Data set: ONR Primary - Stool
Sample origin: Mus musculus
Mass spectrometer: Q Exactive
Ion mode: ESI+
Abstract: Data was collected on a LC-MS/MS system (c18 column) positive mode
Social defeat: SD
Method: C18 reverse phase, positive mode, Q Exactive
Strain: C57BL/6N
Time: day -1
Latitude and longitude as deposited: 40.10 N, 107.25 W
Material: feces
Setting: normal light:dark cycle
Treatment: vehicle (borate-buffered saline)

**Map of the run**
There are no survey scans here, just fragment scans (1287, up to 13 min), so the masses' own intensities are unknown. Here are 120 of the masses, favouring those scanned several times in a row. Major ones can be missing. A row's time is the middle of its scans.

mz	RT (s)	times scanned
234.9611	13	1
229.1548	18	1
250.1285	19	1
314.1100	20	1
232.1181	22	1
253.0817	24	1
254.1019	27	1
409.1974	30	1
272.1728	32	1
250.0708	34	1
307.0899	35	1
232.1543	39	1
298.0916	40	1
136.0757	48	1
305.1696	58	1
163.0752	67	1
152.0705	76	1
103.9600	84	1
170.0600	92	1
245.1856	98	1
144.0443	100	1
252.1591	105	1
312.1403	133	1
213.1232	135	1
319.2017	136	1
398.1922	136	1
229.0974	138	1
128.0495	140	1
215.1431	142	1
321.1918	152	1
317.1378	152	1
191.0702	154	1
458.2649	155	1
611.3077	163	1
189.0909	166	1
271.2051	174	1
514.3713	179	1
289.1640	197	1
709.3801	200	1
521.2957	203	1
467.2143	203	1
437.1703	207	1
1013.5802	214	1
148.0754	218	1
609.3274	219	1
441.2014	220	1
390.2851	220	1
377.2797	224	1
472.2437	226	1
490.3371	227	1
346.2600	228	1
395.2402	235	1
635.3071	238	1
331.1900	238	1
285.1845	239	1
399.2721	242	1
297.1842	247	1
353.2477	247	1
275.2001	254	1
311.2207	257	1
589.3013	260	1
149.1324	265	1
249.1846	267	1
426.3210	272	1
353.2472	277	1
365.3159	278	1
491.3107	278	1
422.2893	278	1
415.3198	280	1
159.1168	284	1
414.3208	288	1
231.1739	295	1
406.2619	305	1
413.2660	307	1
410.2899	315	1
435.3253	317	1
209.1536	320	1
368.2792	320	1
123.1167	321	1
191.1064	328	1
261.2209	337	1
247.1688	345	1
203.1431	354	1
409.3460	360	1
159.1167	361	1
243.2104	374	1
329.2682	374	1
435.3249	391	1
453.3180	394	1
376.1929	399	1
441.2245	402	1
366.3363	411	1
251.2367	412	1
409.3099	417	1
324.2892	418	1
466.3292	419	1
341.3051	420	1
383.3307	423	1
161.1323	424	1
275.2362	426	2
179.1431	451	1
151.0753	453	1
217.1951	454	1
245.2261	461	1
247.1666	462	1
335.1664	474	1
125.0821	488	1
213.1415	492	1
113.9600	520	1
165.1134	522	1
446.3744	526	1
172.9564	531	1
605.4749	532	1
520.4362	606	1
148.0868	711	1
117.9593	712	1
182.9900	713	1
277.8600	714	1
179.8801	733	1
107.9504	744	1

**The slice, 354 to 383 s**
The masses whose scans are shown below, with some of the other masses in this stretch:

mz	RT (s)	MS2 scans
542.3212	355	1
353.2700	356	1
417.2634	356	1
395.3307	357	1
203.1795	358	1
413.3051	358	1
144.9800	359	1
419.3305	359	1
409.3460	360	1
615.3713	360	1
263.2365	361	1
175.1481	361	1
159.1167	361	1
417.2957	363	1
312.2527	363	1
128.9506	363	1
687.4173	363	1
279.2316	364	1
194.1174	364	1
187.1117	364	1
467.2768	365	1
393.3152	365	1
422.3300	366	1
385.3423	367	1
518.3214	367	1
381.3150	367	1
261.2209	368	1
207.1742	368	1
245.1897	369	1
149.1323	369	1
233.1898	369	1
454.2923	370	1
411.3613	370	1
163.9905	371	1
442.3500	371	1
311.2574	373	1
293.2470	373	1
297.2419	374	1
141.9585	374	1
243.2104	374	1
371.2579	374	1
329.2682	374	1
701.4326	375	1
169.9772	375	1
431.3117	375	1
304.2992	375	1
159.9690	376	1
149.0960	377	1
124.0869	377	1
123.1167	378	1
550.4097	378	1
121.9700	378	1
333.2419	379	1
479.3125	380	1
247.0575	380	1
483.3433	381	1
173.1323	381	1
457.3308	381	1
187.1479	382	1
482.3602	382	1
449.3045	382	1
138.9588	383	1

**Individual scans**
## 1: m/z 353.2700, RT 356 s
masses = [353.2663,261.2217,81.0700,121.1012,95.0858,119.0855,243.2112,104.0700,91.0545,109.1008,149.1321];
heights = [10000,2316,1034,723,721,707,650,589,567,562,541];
By mass alone: 121.1012 C9H13+, 119.0855 C9H11+, 104.0700 C4H10NO2+, 95.0858 C7H11+, 81.0700 C6H9+. No confident formula. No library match.

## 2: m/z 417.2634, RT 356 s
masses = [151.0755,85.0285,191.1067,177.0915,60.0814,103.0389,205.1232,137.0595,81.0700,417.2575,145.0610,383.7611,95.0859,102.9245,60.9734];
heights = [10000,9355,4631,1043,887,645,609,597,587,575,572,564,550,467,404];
Assigned product ions: 191.1067 C12H15O2+, 177.0915 C11H13O2+, 151.0755 C9H11O2+, 85.0285 C4H5O2+. Composition C25H37O5+; not identified further. Confidence 0.97.

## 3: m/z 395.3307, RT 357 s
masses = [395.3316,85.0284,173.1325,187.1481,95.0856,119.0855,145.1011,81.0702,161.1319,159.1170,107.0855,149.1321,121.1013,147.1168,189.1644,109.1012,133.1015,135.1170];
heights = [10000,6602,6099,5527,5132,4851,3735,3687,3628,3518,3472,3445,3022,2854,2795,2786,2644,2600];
Composition C28H43O+; not identified further. Confidence 0.97.

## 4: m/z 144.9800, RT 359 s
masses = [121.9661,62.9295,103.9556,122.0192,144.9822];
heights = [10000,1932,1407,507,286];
Reads as inorganic or metal-containing ion. Confidence 0.80.

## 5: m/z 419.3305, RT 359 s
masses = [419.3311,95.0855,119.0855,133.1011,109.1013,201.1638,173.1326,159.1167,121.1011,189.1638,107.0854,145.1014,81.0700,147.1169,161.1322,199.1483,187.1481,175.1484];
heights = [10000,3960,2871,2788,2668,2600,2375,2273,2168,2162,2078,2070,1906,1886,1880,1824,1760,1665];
Fragments: 119.0855 C9H11+, 95.0855 C7H11+. Best ion formula, uncertain: C30H43O+. Confidence 0.76.

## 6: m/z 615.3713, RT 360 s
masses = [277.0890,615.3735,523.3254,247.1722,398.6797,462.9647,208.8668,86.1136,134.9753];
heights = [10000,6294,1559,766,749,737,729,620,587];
Tentative formulas, best first: C36H55O6S+ 0.49. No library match.

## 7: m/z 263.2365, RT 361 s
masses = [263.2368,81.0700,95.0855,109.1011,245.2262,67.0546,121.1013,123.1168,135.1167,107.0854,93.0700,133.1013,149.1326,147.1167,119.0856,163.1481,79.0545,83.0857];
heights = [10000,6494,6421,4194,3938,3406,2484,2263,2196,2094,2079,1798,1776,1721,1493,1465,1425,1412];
Neutral losses: H2O to 245.2262. Composition C18H31O+; not identified further. Confidence 1.00. Likely class: Fatty Acyls.

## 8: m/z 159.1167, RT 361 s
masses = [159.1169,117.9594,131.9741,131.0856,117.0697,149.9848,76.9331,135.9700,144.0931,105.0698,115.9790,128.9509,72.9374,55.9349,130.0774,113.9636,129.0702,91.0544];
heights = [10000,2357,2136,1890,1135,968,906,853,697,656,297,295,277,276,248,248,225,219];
Neutral losses: C2H4 to 131.0856, C3H6 to 117.0697. Composition C12H15+; not identified further. A better scan would help confirm this.

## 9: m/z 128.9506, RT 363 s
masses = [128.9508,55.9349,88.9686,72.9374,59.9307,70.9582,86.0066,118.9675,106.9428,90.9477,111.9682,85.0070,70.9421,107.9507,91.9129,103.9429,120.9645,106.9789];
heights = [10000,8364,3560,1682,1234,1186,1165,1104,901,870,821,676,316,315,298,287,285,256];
Reads as inorganic or metal-containing ion. Confidence 0.80.

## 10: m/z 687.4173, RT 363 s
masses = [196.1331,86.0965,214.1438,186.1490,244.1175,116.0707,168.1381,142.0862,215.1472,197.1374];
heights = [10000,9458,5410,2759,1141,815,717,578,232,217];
Assigned product ions: 214.1438 C11H20NO3+, 196.1331 C11H18NO2+, 186.1490 C10H20NO2+, 86.0965 C5H12N+. Ion C33H59N4O11+, likely [M+NH4]+ of C33H55N3O11; structure open. Confidence 0.94.
Possible structures for C33H55N3O11 [M+NH4]+ (probability): CC(C)C1OC(=O)C(C(C)C)N(C)C(=O)C(C(C)C)OC(=O)C(C(C)C(=O)O)N(C)C(=O)C(C(C)C)OC(=O)C(C(C)C)N(C)C1=O (in silico) (20%); CC(C)C1OC(=O)C(C(C)C)N(C)C(=O)C(C(C)C)OC(=O)C(C(C)C)N(C)C(=O)C(C(C)C(=O)O)OC(=O)C(C(C)C)N(C)C1=O (in silico) (3%); not listed (77%)

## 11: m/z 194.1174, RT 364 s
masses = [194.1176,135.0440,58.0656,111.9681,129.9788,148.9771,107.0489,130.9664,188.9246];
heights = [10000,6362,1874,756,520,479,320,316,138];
Neutral losses: C3H9N to 135.0440. Assigned product ions: 135.0440 C8H7O2+, 107.0489 C7H7O+, 58.0656 C3H8N+. [M]+ of C11H16NO2; best candidate, uncertain: (4-carboxyphenyl)methyl-trimethylazanium, C[N+](C)(C)Cc1ccc(C(=O)O)cc1. Confidence 0.57.
Possible structures for C11H16NO2 [M]+ (probability): (4-carboxyphenyl)methyl-trimethylazanium, C[N+](C)(C)Cc1ccc(C(=O)O)cc1 (57%); (3-carboxyphenyl)methyl-trimethylazanium, C[N+](C)(C)Cc1cccc(C(=O)O)c1 (6%); not listed (37%)

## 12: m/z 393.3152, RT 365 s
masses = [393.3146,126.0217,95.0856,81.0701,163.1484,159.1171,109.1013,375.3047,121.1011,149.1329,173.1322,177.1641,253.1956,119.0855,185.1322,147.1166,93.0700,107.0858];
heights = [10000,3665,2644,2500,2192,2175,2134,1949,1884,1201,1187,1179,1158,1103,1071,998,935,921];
Neutral losses: H2O to 375.3047. Fragment formulas: 375.3047 C28H39+, 163.1484 C12H19+, 159.1171 C12H15+, 109.1013 C8H13+, 95.0856 C7H11+, 81.0701 C6H9+. Best ion formula, uncertain: C28H41O+. Confidence 0.52.
Possible structures for C28H40O [M+H]+ (probability): CCC#CC#CCC(C)C1CCC2C3CC=C4CC(O)CCC4(C)C3CCC12C (20%); CC#CC#CCCC(C)C1CCC2C3CC=C4CC(O)CCC4(C)C3CCC12C (10%); Cc1ccccc1CCC1CCC2C3CC=C4CC(O)CCC4(C)C3CCC12C (3%); not listed (67%)

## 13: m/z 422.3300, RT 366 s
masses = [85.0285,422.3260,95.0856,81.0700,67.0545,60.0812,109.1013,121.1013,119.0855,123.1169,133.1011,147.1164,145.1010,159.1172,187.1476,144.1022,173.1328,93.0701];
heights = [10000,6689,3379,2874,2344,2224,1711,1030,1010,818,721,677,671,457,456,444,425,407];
By mass alone: 95.0856 C7H11+, 85.0285 C4H5O2+, 81.0700 C6H9+, 67.0545 C5H7+, 60.0812 C3H10N+. Tentative formulas, best first: C22H48NO4S+ 0.16. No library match.

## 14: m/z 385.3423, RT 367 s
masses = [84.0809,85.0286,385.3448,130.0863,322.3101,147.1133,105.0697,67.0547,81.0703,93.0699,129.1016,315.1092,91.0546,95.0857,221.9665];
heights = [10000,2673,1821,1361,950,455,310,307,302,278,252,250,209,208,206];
Ion C22H45N2O3+, likely [M+H]+ of C22H44N2O3; structure open. Confidence 0.95.
Possible structures for C22H44N2O3 [M+H]+ (probability): 2-amino-6-(hexadecanoylamino)hexanoic acid, CCCCCCCCCCCCCCCC(=O)NCCCCC(N)C(=O)O (18%); Lys-C16:0, CCCCCCCCCCCCCCCC(=O)NC(CCCCN)C(=O)O (12%); not listed (70%)

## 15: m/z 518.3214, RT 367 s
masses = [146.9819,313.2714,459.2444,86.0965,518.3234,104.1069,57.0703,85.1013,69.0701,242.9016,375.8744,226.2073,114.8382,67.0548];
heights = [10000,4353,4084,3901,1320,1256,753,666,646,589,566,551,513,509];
Fragment formulas: 146.9819 C2H5NaO4P+, 104.1069 C5H14NO+, 86.0965 C5H12N+, 57.0703 C4H9+. Likely the lipid LPC 16:0 (C24H50NO7P, [M+Na]+). Confidence 0.70.

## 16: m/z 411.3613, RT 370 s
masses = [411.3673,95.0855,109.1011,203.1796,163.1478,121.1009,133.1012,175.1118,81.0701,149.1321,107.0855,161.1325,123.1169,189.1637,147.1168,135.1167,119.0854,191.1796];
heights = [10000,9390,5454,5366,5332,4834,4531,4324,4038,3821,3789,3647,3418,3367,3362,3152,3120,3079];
By mass alone: 163.1478 C12H19+, 133.1012 C10H13+, 121.1009 C9H13+, 109.1011 C8H13+, 95.0855 C7H11+. No confident formula. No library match.

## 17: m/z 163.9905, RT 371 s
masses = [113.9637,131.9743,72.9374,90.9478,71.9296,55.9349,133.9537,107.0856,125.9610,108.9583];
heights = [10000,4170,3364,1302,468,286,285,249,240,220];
Reads as inorganic or metal-containing ion. Confidence 0.80.

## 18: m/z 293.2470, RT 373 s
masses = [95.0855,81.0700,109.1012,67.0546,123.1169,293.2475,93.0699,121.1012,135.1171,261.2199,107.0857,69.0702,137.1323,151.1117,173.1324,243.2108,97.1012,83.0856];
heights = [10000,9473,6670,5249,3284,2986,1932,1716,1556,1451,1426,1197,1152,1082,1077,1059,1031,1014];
Neutral losses: CH4O to 261.2199. Assigned product ions: 95.0855 C7H11+, 81.0700 C6H9+. Tentatively the lipid FA 18:3 methyl ester (C19H32O2, [M+H]+). Confidence 0.84.

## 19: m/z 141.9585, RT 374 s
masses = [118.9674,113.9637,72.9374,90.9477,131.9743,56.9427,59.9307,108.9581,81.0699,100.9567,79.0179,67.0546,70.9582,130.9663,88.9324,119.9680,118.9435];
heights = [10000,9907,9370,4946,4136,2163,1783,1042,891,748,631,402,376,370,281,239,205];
Reads as inorganic or metal-containing ion. Confidence 0.80.

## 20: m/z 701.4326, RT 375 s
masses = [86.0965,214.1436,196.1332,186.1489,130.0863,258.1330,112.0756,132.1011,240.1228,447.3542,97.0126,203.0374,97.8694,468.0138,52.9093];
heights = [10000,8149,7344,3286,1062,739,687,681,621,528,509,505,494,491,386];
Ion C34H61N4O11+, likely [M+NH4]+ of C34H57N3O11; structure open. Confidence 0.93.
Possible structures for C34H57N3O11 [M+NH4]+ (probability): CCC(C(=O)O)C1C(=O)OC(C(C)C)C(=O)N(C)C(C(C)C)C(=O)OC(C(C)C)C(=O)N(C)C(C(C)C)C(=O)OC(C(C)C)C(=O)N1C (in silico) (6%); CC(C)C1OC(=O)C(C(C)C)N(C)C(=O)C(C(C)C)OC(=O)C(C(C)CC(=O)O)N(C)C(=O)C(C(C)C)OC(=O)C(C(C)C)N(C)C1=O (in silico) (4%); CCC(C(=O)O)C1OC(=O)C(C(C)C)N(C)C(=O)C(C(C)C)OC(=O)C(C(C)C)N(C)C(=O)C(C(C)C)OC(=O)C(C(C)C)N(C)C1=O (in silico) (3%); not listed (87%)

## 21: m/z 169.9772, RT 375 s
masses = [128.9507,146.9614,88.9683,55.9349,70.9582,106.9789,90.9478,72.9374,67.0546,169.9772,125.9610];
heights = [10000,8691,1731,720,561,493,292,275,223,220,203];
Reads as inorganic or metal-containing ion. Confidence 0.80.

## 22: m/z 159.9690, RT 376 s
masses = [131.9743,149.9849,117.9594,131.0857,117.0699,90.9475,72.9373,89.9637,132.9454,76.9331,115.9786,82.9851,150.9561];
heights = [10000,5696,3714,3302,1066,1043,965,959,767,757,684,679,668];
Reads as inorganic or metal-containing ion. Confidence 0.80.

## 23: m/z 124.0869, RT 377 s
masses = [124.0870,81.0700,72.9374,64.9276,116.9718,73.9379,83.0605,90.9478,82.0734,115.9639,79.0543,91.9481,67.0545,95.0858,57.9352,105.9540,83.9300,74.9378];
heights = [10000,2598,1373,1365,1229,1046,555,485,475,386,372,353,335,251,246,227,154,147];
Assigned product ions: 83.0605 C4H7N2+, 67.0545 C5H7+. Ion C6H10N3+, likely [M+H]+ of C6H9N3; structure open.

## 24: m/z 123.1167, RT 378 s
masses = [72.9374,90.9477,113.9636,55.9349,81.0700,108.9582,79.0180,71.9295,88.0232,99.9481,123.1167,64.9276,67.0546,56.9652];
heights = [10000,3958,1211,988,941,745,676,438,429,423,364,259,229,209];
Composition C9H15+; not identified further. A better scan would help confirm this. Some main peaks are unassigned, so the spectrum may be mixed.

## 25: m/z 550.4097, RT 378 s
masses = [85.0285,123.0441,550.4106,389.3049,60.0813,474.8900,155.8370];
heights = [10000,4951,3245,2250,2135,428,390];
Assigned product ions: 389.3049 C25H41O3+, 123.0441 C7H7O2+, 85.0285 C4H5O2+, 60.0813 C3H10N+. Ion C32H56NO6+, likely [M+H]+ of C32H55NO6; structure open. Confidence 0.97.
Possible structures for C32H55NO6 [M+H]+ (probability): C[N+](C)(C)CC(CC(=O)[O-])OC(=O)CCCCCCCCCCCCCCCCCCc1cc(O)cc(O)c1 (in silico) (23%); not listed (77%)

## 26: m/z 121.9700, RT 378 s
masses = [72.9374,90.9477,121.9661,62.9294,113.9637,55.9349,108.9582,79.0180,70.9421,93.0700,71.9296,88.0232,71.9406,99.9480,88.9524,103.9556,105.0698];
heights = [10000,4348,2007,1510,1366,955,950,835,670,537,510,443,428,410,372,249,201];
Reads as inorganic or metal-containing ion. Confidence 0.80.

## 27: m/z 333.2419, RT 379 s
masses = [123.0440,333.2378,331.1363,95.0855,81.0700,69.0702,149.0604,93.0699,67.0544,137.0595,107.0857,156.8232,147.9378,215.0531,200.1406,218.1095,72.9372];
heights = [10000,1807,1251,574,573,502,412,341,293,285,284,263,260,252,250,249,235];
Peaks explained: 123.0440 C7H7O2+, 95.0855 C7H11+. Composition C21H33O3+; not identified further. Confidence 0.99.

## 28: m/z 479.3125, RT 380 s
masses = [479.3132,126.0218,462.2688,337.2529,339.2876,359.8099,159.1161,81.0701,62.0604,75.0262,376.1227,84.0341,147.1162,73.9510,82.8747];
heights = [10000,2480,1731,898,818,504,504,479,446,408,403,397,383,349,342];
Composition C29H44NaO4+; not identified further. This ion alone may not settle the call.

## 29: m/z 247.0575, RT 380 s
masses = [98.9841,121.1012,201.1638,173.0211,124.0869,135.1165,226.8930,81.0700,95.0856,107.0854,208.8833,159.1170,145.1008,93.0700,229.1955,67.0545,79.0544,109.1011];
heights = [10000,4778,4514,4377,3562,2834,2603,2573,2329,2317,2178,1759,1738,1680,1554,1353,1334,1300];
Assigned product ions: 173.0211 C3H10O6P+, 98.9841 H4O4P+, 81.0700 C6H9+. Ion C6H16O8P+, likely [M+H]+ of C6H15O8P; structure open. Some main peaks are unassigned, so the spectrum may be mixed.

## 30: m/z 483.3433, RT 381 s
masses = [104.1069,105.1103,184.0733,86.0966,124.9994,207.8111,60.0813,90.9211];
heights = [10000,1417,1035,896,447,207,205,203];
Best ion formula, uncertain: C26H47N2O6+. A better scan would help confirm this. Confidence 0.69.
Possible structures for C26H46N2O6 [M+H]+ (probability): COCCCOc1cc(COCC(N)C(O)CC(C(=O)NC(CO)C(C)C)C(C)C)ccc1C (11%); not listed (89%)

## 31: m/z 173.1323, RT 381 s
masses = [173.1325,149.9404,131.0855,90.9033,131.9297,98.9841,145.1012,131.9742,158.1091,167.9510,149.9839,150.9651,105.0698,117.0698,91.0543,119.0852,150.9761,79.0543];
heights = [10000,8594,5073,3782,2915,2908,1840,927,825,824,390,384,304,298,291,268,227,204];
Neutral losses: C2H4 to 145.1012, C3H6 to 131.0855. Fragments: 145.1012 C11H13+, 131.0855 C10H11+. Composition C13H17+; not identified further. Some main peaks are unassigned, so the spectrum may be mixed.

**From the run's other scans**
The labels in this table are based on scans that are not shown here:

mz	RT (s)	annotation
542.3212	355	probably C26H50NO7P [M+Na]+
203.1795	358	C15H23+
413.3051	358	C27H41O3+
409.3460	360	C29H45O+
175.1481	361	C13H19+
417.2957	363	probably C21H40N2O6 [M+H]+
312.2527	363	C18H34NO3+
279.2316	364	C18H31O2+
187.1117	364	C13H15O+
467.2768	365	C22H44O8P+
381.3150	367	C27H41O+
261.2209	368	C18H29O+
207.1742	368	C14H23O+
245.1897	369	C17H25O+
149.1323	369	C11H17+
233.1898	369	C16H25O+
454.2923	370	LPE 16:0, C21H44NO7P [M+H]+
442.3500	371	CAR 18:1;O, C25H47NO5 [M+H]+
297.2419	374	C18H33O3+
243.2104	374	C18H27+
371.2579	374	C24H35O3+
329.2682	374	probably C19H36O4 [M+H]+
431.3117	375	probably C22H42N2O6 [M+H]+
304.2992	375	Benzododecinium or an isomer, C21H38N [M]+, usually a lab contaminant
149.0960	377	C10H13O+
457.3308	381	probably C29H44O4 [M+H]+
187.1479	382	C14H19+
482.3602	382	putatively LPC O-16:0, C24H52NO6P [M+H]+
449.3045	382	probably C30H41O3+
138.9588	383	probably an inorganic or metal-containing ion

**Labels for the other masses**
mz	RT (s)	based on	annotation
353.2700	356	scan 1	not assigned
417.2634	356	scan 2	C25H37O5+
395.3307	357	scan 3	C28H43O+
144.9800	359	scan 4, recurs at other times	probably an inorganic or metal-containing ion (perhaps background, or a peak's tail)
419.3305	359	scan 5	tentatively C30H43O+
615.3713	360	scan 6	not assigned
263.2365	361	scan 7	C18H31O+
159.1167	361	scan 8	probably C12H15+
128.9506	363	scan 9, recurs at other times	probably an inorganic or metal-containing ion (perhaps background, or a peak's tail)
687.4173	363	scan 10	probably C33H55N3O11 [M+NH4]+
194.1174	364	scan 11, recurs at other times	tentatively (4-carboxyphenyl)methyl-trimethylazanium, C11H16NO2 [M]+, usually a lab contaminant (perhaps background, or a peak's tail)
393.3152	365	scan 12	tentatively C28H41O+
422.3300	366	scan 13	not assigned
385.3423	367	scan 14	probably C22H44N2O3 [M+H]+
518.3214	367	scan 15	likely LPC 16:0, C24H50NO7P [M+Na]+
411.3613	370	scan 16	not assigned
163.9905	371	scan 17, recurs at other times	probably an inorganic or metal-containing ion (perhaps background, or a peak's tail)
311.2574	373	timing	probably [M+H-H2O]+ of the molecule that gives 329.2682 (C19H36O4)
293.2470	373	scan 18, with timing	tentatively FA 18:3 methyl ester, C19H32O2 [M+H]+, though it may just be [M+H-2H2O]+ of the molecule that gives 329.2682 (C19H36O4)
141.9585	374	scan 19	probably an inorganic or metal-containing ion
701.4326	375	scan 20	probably C34H57N3O11 [M+NH4]+
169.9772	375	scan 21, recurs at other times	probably an inorganic or metal-containing ion (perhaps background, or a peak's tail)
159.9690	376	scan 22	probably an inorganic or metal-containing ion
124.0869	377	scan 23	probably C6H9N3 [M+H]+
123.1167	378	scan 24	probably C9H15+ (the spectrum may be mixed)
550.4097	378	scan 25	probably C32H55NO6 [M+H]+
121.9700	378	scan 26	probably an inorganic or metal-containing ion
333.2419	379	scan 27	C21H33O3+
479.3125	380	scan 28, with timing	probably [M+Na]+ of the molecule that gives 457.3308 (C29H44O4)
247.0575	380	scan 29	probably C6H15O8P [M+H]+ (the spectrum may be mixed)
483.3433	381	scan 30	tentatively C26H47N2O6+
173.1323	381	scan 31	probably C13H17+ (the spectrum may be mixed)

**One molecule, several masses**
- At 374 s, 2 masses probably come from one molecule, C19H36O4: 329.2682 [M+H]+ and 311.2574 [M+H-H2O]+.
- At 381 s, 2 masses probably come from one molecule, C29H44O4: 457.3308 [M+H]+ and 479.3125 [M+Na]+.